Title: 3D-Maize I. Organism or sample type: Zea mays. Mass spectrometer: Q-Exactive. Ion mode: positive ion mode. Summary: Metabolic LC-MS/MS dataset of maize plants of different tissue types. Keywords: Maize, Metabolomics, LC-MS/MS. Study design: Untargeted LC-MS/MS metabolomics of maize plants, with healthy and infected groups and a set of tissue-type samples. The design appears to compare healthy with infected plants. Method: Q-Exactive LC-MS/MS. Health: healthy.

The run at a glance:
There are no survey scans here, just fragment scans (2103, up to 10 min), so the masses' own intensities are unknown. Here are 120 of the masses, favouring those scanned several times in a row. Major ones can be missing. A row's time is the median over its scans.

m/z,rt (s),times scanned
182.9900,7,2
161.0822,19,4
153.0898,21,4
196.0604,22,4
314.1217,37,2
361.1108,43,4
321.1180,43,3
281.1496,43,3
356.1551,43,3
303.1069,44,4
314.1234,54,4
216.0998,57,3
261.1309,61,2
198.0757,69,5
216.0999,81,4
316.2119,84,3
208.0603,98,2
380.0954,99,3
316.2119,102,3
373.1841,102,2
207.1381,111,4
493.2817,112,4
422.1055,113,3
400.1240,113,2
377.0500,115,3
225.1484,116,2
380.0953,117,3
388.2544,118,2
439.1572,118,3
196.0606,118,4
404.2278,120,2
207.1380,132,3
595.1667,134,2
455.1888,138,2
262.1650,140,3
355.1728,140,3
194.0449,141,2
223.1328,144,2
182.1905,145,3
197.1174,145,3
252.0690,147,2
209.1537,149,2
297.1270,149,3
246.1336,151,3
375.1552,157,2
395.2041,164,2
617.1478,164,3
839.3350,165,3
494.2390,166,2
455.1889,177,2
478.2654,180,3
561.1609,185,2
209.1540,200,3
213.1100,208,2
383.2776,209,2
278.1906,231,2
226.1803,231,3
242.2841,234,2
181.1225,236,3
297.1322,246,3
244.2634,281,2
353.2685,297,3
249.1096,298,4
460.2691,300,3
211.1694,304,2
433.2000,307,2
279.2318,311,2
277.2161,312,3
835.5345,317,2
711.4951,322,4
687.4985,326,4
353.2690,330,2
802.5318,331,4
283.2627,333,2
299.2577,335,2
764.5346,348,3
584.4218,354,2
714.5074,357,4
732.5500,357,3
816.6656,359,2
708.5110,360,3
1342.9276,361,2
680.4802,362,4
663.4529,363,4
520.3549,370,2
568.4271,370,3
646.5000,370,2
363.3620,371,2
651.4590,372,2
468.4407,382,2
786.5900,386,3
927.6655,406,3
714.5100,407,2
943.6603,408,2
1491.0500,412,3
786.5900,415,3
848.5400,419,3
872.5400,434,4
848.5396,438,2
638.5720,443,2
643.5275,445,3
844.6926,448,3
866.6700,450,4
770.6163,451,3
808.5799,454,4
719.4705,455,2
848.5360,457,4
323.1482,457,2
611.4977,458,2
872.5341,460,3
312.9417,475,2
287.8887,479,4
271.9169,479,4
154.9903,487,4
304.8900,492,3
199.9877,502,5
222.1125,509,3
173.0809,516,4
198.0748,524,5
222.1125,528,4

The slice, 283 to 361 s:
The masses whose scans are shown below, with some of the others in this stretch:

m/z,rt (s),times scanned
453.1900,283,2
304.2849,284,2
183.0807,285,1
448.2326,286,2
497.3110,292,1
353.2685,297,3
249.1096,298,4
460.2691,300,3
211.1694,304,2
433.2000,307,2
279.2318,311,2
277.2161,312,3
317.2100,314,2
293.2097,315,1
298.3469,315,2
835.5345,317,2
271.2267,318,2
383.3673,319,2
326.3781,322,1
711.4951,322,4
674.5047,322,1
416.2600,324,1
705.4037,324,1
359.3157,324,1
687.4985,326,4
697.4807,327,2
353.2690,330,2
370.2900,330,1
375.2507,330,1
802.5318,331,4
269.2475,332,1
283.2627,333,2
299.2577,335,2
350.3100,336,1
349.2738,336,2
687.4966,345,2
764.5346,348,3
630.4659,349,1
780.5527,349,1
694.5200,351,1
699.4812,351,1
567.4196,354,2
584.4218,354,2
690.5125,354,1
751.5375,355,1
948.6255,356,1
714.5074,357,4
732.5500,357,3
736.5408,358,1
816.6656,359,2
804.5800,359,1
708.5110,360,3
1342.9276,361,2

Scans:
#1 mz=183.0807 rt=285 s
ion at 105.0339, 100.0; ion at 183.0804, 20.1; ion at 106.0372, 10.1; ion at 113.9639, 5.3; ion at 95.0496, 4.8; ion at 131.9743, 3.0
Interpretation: Likely Benzophenone, O=C(c1ccccc1)c1ccccc1 or a close isomer (C13H10O, [M+H]+). Class: Benzene and substituted derivatives.
Ranked candidates for C13H10O [M+H]+: Benzophenone, O=C(c1ccccc1)c1ccccc1: 0.46; something else: 0.54
Annotated peaks: m/z 95.0496 C6H7O+ (C7H4 lost); m/z 105.0339 C7H5O+ (C6H6 lost); m/z 183.0804 C13H11O+ (precursor)

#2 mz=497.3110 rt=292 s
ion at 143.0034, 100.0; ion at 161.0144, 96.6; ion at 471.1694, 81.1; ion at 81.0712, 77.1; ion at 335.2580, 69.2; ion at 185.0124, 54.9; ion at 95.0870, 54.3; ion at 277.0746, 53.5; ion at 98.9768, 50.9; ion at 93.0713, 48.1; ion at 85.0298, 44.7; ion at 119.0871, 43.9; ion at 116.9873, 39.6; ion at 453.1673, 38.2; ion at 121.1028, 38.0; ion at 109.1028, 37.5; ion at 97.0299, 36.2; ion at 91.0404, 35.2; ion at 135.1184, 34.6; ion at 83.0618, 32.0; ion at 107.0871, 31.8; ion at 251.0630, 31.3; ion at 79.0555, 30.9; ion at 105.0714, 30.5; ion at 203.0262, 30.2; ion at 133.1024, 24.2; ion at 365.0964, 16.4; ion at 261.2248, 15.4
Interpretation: Ion formula probably C27H45O8+. Much of the strong signal is not assigned to this ion.

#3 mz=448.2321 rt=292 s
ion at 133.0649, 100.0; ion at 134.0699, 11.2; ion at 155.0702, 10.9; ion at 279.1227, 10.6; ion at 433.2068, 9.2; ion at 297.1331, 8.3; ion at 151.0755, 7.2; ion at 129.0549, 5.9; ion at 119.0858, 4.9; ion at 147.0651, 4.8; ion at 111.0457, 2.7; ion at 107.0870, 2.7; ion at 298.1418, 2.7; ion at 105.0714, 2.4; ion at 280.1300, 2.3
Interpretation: Ion formula probably C24H34NO7+. This scan alone may not settle the call.
Annotated peaks: m/z 119.0858 C9H11+; m/z 129.0549 C6H9O3+; m/z 133.0649 C9H9O+; m/z 147.0651 C6H11O4+; m/z 151.0755 C9H11O2+; m/z 155.0702 C8H11O3+; m/z 279.1227 C15H19O5+

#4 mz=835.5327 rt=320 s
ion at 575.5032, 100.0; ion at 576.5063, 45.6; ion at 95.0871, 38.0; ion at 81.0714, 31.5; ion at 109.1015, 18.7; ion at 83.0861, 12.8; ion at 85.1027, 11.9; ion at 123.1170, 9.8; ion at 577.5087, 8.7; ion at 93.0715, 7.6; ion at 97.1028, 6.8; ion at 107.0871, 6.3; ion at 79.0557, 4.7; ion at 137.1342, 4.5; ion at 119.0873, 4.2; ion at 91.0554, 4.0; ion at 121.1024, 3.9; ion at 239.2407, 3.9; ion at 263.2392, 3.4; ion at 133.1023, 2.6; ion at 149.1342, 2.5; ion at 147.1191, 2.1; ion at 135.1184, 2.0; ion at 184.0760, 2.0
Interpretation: The ion is C43H80O13P+.

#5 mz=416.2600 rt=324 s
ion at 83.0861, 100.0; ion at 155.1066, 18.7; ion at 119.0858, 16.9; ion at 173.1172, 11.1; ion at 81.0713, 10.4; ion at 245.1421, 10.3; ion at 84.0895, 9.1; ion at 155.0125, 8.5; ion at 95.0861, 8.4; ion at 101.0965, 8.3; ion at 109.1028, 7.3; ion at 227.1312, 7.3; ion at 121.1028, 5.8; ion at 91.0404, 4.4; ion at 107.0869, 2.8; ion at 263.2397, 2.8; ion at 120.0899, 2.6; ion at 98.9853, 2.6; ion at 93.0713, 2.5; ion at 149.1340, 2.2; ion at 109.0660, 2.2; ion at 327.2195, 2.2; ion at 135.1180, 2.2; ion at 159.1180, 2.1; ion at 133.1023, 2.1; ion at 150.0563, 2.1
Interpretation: Fragments with one fitting formula: 119.0858 C9H11+, 101.0965 C6H13O+, 95.0861 C7H11+, 83.0861 C6H11+.

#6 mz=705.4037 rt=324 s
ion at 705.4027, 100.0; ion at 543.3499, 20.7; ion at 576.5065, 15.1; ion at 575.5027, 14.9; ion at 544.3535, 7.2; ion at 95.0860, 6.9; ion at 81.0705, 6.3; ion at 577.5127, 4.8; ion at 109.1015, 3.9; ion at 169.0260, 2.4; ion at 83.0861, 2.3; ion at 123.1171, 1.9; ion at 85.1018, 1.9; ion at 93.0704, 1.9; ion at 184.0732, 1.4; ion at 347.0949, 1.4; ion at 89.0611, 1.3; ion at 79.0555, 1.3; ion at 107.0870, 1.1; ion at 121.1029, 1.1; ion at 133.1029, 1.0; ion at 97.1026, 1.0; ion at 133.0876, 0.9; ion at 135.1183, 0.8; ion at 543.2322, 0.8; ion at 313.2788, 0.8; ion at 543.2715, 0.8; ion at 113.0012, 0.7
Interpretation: The ion is C33H62NaO14+. This scan alone may not settle the call.

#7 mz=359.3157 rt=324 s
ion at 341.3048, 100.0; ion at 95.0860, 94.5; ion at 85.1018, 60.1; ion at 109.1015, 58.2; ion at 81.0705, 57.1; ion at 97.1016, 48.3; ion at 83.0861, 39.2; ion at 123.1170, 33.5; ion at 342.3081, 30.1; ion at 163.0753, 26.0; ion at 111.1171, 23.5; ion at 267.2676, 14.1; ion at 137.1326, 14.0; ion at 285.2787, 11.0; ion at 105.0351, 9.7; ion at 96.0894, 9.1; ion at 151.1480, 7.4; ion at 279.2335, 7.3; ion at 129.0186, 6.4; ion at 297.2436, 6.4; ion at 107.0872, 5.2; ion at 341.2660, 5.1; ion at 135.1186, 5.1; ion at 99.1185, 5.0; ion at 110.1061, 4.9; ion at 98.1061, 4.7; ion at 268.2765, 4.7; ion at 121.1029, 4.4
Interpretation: Likely the lipid MG 18:0 (C21H42O4, [M+H]+).
Annotated peaks: m/z 81.0705 C6H9+; m/z 83.0861 C6H11+; m/z 85.1018 C6H13+; m/z 95.0860 C7H11+; m/z 97.1016 C7H13+; m/z 109.1015 C8H13+; m/z 111.1171 C8H15+; m/z 123.1170 C9H15+; m/z 137.1326 C10H17+; m/z 151.1480 C11H19+; m/z 279.2335 C18H31O2+; m/z 297.2436 C18H33O3+

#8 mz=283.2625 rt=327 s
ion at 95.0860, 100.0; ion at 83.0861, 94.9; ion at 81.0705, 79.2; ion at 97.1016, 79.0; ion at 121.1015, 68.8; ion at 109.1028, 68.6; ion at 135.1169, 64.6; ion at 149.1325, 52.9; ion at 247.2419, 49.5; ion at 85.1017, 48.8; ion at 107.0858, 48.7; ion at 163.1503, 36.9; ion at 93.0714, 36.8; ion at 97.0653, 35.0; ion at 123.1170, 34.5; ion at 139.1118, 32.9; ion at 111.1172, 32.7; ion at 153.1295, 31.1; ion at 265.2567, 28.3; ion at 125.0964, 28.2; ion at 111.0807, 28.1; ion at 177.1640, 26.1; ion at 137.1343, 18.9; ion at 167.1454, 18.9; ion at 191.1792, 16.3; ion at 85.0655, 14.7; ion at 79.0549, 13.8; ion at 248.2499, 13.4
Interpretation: C18H35O2+; most likely C18H34O2 as [M+H]+. No structure assigned.
Annotated peaks: m/z 79.0549 C6H7+; m/z 81.0705 C6H9+; m/z 83.0861 C6H11+; m/z 85.0655 C5H9O+; m/z 85.1017 C6H13+; m/z 95.0860 C7H11+; m/z 97.0653 C6H9O+; m/z 97.1016 C7H13+; m/z 107.0858 C8H11+; m/z 111.0807 C7H11O+; m/z 111.1172 C8H15+; m/z 121.1015 C9H13+; m/z 123.1170 C9H15+; m/z 125.0964 C8H13O+; m/z 135.1169 C10H15+; m/z 139.1118 C9H15O+; m/z 149.1325 C11H17+

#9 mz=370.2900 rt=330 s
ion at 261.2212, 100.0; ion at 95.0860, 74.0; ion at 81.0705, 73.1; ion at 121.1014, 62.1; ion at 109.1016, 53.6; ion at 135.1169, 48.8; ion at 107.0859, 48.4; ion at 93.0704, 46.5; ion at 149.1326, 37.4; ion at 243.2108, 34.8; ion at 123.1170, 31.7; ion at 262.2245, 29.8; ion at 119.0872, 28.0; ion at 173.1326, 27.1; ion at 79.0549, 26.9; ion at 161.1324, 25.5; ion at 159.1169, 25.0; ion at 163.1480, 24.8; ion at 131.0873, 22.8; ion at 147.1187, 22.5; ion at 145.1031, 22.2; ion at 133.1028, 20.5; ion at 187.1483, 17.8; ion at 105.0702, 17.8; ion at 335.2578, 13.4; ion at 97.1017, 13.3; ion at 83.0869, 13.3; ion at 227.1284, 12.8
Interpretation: Fragments with one fitting formula: 159.1169 C12H15+, 149.1326 C11H17+, 135.1169 C10H15+, 123.1170 C9H15+, 121.1014 C9H13+, 109.1016 C8H13+, 107.0859 C8H11+, 105.0702 C8H9+, 97.1017 C7H13+, 95.0860 C7H11+, 93.0704 C7H9+, 81.0705 C6H9+, 79.0549 C6H7+.

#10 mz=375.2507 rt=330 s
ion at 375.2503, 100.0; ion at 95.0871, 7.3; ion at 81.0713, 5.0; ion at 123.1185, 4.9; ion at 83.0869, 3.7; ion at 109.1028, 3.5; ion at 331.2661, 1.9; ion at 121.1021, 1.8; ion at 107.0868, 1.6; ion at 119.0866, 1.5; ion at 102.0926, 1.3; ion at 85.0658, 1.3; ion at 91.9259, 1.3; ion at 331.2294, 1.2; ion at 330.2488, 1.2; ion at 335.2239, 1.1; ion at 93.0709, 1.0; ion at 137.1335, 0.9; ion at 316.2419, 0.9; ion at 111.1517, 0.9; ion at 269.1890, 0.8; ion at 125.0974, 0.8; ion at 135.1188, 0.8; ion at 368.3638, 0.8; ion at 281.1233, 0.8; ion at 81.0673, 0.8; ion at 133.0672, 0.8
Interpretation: The ion is C21H36NaO4+. This ion alone may not settle the call.

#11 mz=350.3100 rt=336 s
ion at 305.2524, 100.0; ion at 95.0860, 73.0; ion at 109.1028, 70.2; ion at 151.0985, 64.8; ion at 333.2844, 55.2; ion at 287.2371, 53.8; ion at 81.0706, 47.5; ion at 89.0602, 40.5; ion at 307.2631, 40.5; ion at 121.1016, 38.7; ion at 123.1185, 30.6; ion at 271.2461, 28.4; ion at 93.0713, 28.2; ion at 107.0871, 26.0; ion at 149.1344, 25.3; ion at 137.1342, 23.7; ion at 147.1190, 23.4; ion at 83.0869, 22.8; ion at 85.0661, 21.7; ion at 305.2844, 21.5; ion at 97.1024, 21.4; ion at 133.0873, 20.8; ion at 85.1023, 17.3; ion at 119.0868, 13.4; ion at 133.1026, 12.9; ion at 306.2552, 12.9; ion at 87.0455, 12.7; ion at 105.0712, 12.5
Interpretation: Losses from the precursor: NH3 to 333.2844, C2H7N to 305.2524. Fragments with one fitting formula: 121.1016 C9H13+, 95.0860 C7H11+, 89.0602 C4H9O2+, 81.0706 C6H9+.

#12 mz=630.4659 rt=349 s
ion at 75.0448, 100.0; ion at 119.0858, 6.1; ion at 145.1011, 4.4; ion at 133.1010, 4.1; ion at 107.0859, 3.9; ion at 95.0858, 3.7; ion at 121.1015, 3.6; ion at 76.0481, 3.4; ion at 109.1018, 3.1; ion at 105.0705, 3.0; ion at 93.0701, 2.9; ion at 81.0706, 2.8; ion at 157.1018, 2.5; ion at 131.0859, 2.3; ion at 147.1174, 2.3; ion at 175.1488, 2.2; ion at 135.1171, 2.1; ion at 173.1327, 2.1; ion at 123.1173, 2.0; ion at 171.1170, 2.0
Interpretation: Fragments with one fitting formula: 119.0858 C9H11+, 75.0448 C3H7O2+.

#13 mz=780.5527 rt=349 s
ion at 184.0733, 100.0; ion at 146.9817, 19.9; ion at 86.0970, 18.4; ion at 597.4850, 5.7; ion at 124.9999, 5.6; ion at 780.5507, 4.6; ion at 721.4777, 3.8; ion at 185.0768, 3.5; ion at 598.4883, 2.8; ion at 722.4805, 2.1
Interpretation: Likely the lipid PC 36:5 (C44H78NO8P, [M+H]+).
Annotated peaks: m/z 86.0970 C5H12N+; m/z 124.9999 C2H6O4P+; m/z 184.0733 C5H15NO4P+; m/z 780.5507 C44H79NO8P+ (precursor)

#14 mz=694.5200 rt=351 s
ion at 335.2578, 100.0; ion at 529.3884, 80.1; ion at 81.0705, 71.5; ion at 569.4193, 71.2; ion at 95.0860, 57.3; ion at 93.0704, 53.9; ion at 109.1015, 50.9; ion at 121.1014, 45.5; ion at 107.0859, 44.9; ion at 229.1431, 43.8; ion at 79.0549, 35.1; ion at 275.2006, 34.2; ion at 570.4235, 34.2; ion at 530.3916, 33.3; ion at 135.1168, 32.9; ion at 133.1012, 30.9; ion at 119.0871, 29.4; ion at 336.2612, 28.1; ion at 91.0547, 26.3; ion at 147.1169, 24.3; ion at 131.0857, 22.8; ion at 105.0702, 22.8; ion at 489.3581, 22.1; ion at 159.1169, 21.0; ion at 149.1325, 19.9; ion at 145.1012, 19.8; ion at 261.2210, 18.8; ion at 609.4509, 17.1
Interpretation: Fragments with one fitting formula: 159.1169 C12H15+, 149.1325 C11H17+, 147.1169 C11H15+, 145.1012 C11H13+, 135.1168 C10H15+, 133.1012 C10H13+, 131.0857 C10H11+, 121.1014 C9H13+, 109.1015 C8H13+, 107.0859 C8H11+, 105.0702 C8H9+, 95.0860 C7H11+, 93.0704 C7H9+, 91.0547 C7H7+, 81.0705 C6H9+, 79.0549 C6H7+.

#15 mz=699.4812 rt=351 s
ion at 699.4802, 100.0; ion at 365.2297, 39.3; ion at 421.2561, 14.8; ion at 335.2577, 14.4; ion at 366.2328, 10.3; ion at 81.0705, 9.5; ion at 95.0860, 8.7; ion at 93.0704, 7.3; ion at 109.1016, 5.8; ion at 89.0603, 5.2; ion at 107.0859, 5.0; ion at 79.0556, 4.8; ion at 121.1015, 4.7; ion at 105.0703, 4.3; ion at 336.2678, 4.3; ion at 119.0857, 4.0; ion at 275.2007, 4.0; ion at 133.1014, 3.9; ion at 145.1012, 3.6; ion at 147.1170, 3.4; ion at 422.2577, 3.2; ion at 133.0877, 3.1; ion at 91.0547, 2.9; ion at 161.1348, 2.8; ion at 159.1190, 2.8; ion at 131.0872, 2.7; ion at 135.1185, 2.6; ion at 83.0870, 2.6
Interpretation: Ion formula probably C40H68NaO8+.
Annotated peaks: m/z 81.0705 C6H9+; m/z 91.0547 C7H7+; m/z 93.0704 C7H9+; m/z 95.0860 C7H11+; m/z 105.0703 C8H9+; m/z 107.0859 C8H11+; m/z 109.1016 C8H13+; m/z 119.0857 C9H11+; m/z 121.1015 C9H13+; m/z 133.1014 C10H13+; m/z 145.1012 C11H13+; m/z 147.1170 C11H15+; m/z 275.2007 C18H27O2+; m/z 335.2577 C19H36NaO3+; m/z 336.2678 C21H36O3+•; m/z 421.2561 C22H38NaO6+; m/z 699.4802 C40H68NaO8+ (precursor)

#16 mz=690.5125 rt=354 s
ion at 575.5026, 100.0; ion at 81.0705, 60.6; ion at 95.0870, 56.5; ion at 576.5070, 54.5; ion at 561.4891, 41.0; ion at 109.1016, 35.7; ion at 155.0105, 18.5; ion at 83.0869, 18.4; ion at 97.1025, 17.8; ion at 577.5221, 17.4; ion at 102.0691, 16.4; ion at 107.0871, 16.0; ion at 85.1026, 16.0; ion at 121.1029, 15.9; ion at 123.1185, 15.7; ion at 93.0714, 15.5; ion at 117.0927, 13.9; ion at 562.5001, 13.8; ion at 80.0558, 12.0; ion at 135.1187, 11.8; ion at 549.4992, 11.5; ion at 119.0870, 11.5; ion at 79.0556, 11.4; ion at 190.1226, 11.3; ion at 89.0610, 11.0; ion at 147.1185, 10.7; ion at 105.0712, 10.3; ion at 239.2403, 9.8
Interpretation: Fragments with one fitting formula: 109.1016 C8H13+, 81.0705 C6H9+.

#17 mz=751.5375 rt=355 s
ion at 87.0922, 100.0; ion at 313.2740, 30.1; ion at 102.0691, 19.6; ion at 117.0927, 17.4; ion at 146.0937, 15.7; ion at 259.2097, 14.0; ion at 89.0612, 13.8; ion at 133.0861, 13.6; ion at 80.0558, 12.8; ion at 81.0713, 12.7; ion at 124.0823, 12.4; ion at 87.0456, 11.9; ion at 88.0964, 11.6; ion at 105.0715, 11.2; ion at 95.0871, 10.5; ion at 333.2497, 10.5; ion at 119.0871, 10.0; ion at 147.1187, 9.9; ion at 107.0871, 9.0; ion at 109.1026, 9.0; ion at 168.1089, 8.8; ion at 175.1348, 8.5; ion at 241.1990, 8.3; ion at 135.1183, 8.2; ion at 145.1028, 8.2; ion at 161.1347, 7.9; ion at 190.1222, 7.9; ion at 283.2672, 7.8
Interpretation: Fragments with one fitting formula: 87.0922 C4H11N2+.

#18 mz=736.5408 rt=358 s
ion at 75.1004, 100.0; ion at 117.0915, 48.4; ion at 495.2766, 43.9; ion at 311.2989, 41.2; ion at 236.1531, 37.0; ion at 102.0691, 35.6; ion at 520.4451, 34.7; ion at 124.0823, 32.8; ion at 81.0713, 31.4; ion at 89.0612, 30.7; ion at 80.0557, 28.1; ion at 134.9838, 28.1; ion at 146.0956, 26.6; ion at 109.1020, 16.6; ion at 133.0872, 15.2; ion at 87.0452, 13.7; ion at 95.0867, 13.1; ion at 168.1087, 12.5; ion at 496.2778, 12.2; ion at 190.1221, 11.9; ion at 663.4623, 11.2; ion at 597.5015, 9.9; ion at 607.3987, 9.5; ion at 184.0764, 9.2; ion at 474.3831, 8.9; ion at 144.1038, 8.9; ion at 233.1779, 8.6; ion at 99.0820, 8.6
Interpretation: Fragments with one fitting formula: 117.0915 C6H13O2+, 109.1020 C8H13+.

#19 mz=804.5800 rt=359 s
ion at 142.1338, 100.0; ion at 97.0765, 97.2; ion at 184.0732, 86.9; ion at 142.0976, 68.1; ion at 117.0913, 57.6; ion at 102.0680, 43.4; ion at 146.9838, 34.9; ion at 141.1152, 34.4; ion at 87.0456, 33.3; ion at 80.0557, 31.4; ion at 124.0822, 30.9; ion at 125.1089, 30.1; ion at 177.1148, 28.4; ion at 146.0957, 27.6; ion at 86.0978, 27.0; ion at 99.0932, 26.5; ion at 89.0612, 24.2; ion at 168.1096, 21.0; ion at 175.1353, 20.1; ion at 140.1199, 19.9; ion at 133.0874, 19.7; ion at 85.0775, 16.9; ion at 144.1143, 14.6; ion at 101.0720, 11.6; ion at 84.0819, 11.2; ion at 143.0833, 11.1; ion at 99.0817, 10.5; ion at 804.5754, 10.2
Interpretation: Fragments with one fitting formula: 142.1338 C7H16N3+, 142.0976 C6H12N3O+, 117.0913 C6H13O2+, 101.0720 C4H9N2O+, 97.0765 C5H9N2+.

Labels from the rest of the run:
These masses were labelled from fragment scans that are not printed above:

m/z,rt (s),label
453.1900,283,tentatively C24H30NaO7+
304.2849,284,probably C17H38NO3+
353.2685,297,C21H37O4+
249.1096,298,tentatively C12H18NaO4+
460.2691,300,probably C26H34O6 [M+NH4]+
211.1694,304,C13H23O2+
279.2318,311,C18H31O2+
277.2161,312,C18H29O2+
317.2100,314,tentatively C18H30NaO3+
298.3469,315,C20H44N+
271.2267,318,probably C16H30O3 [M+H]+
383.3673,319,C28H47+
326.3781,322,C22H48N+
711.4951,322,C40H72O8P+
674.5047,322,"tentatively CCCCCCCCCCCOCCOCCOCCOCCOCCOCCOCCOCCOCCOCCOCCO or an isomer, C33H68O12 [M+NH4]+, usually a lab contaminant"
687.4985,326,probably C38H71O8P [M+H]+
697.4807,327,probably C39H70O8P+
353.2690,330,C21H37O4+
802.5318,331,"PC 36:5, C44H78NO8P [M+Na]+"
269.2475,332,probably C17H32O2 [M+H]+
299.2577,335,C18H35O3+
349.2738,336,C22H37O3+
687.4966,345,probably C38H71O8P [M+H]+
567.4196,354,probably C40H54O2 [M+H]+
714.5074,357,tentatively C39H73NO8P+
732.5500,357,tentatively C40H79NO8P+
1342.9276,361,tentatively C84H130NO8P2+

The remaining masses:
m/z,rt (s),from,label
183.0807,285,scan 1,"likely Benzophenone or an isomer, C13H10O [M+H]+, usually a lab contaminant"
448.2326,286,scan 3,tentatively C24H34NO7+
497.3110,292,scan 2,tentatively C27H45O8+ (the spectrum may be mixed)
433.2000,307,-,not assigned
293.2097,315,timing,probably [M+Na]+ of the molecule that gives 271.2267 (C16H30O3)
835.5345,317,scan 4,probably C43H80O13P+
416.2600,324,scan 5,not assigned
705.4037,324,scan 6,probably C33H62NaO14+
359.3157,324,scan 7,"likely MG 18:0, C21H42O4 [M+H]+"
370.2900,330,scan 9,not assigned
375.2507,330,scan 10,probably C21H36NaO4+
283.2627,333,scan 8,probably C18H34O2 [M+H]+
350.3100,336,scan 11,not assigned
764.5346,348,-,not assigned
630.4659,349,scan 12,not assigned
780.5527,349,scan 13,"likely PC 36:5, C44H78NO8P [M+H]+"
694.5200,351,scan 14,not assigned
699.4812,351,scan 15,tentatively C40H68NaO8+
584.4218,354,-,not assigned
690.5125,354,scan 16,not assigned
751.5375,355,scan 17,not assigned
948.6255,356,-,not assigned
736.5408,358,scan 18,not assigned
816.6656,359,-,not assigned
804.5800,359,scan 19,not assigned
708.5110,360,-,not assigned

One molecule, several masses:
- At 318 s, 2 masses probably come from one molecule, C16H30O3: 271.2267 [M+H]+ and 293.2097 [M+Na]+.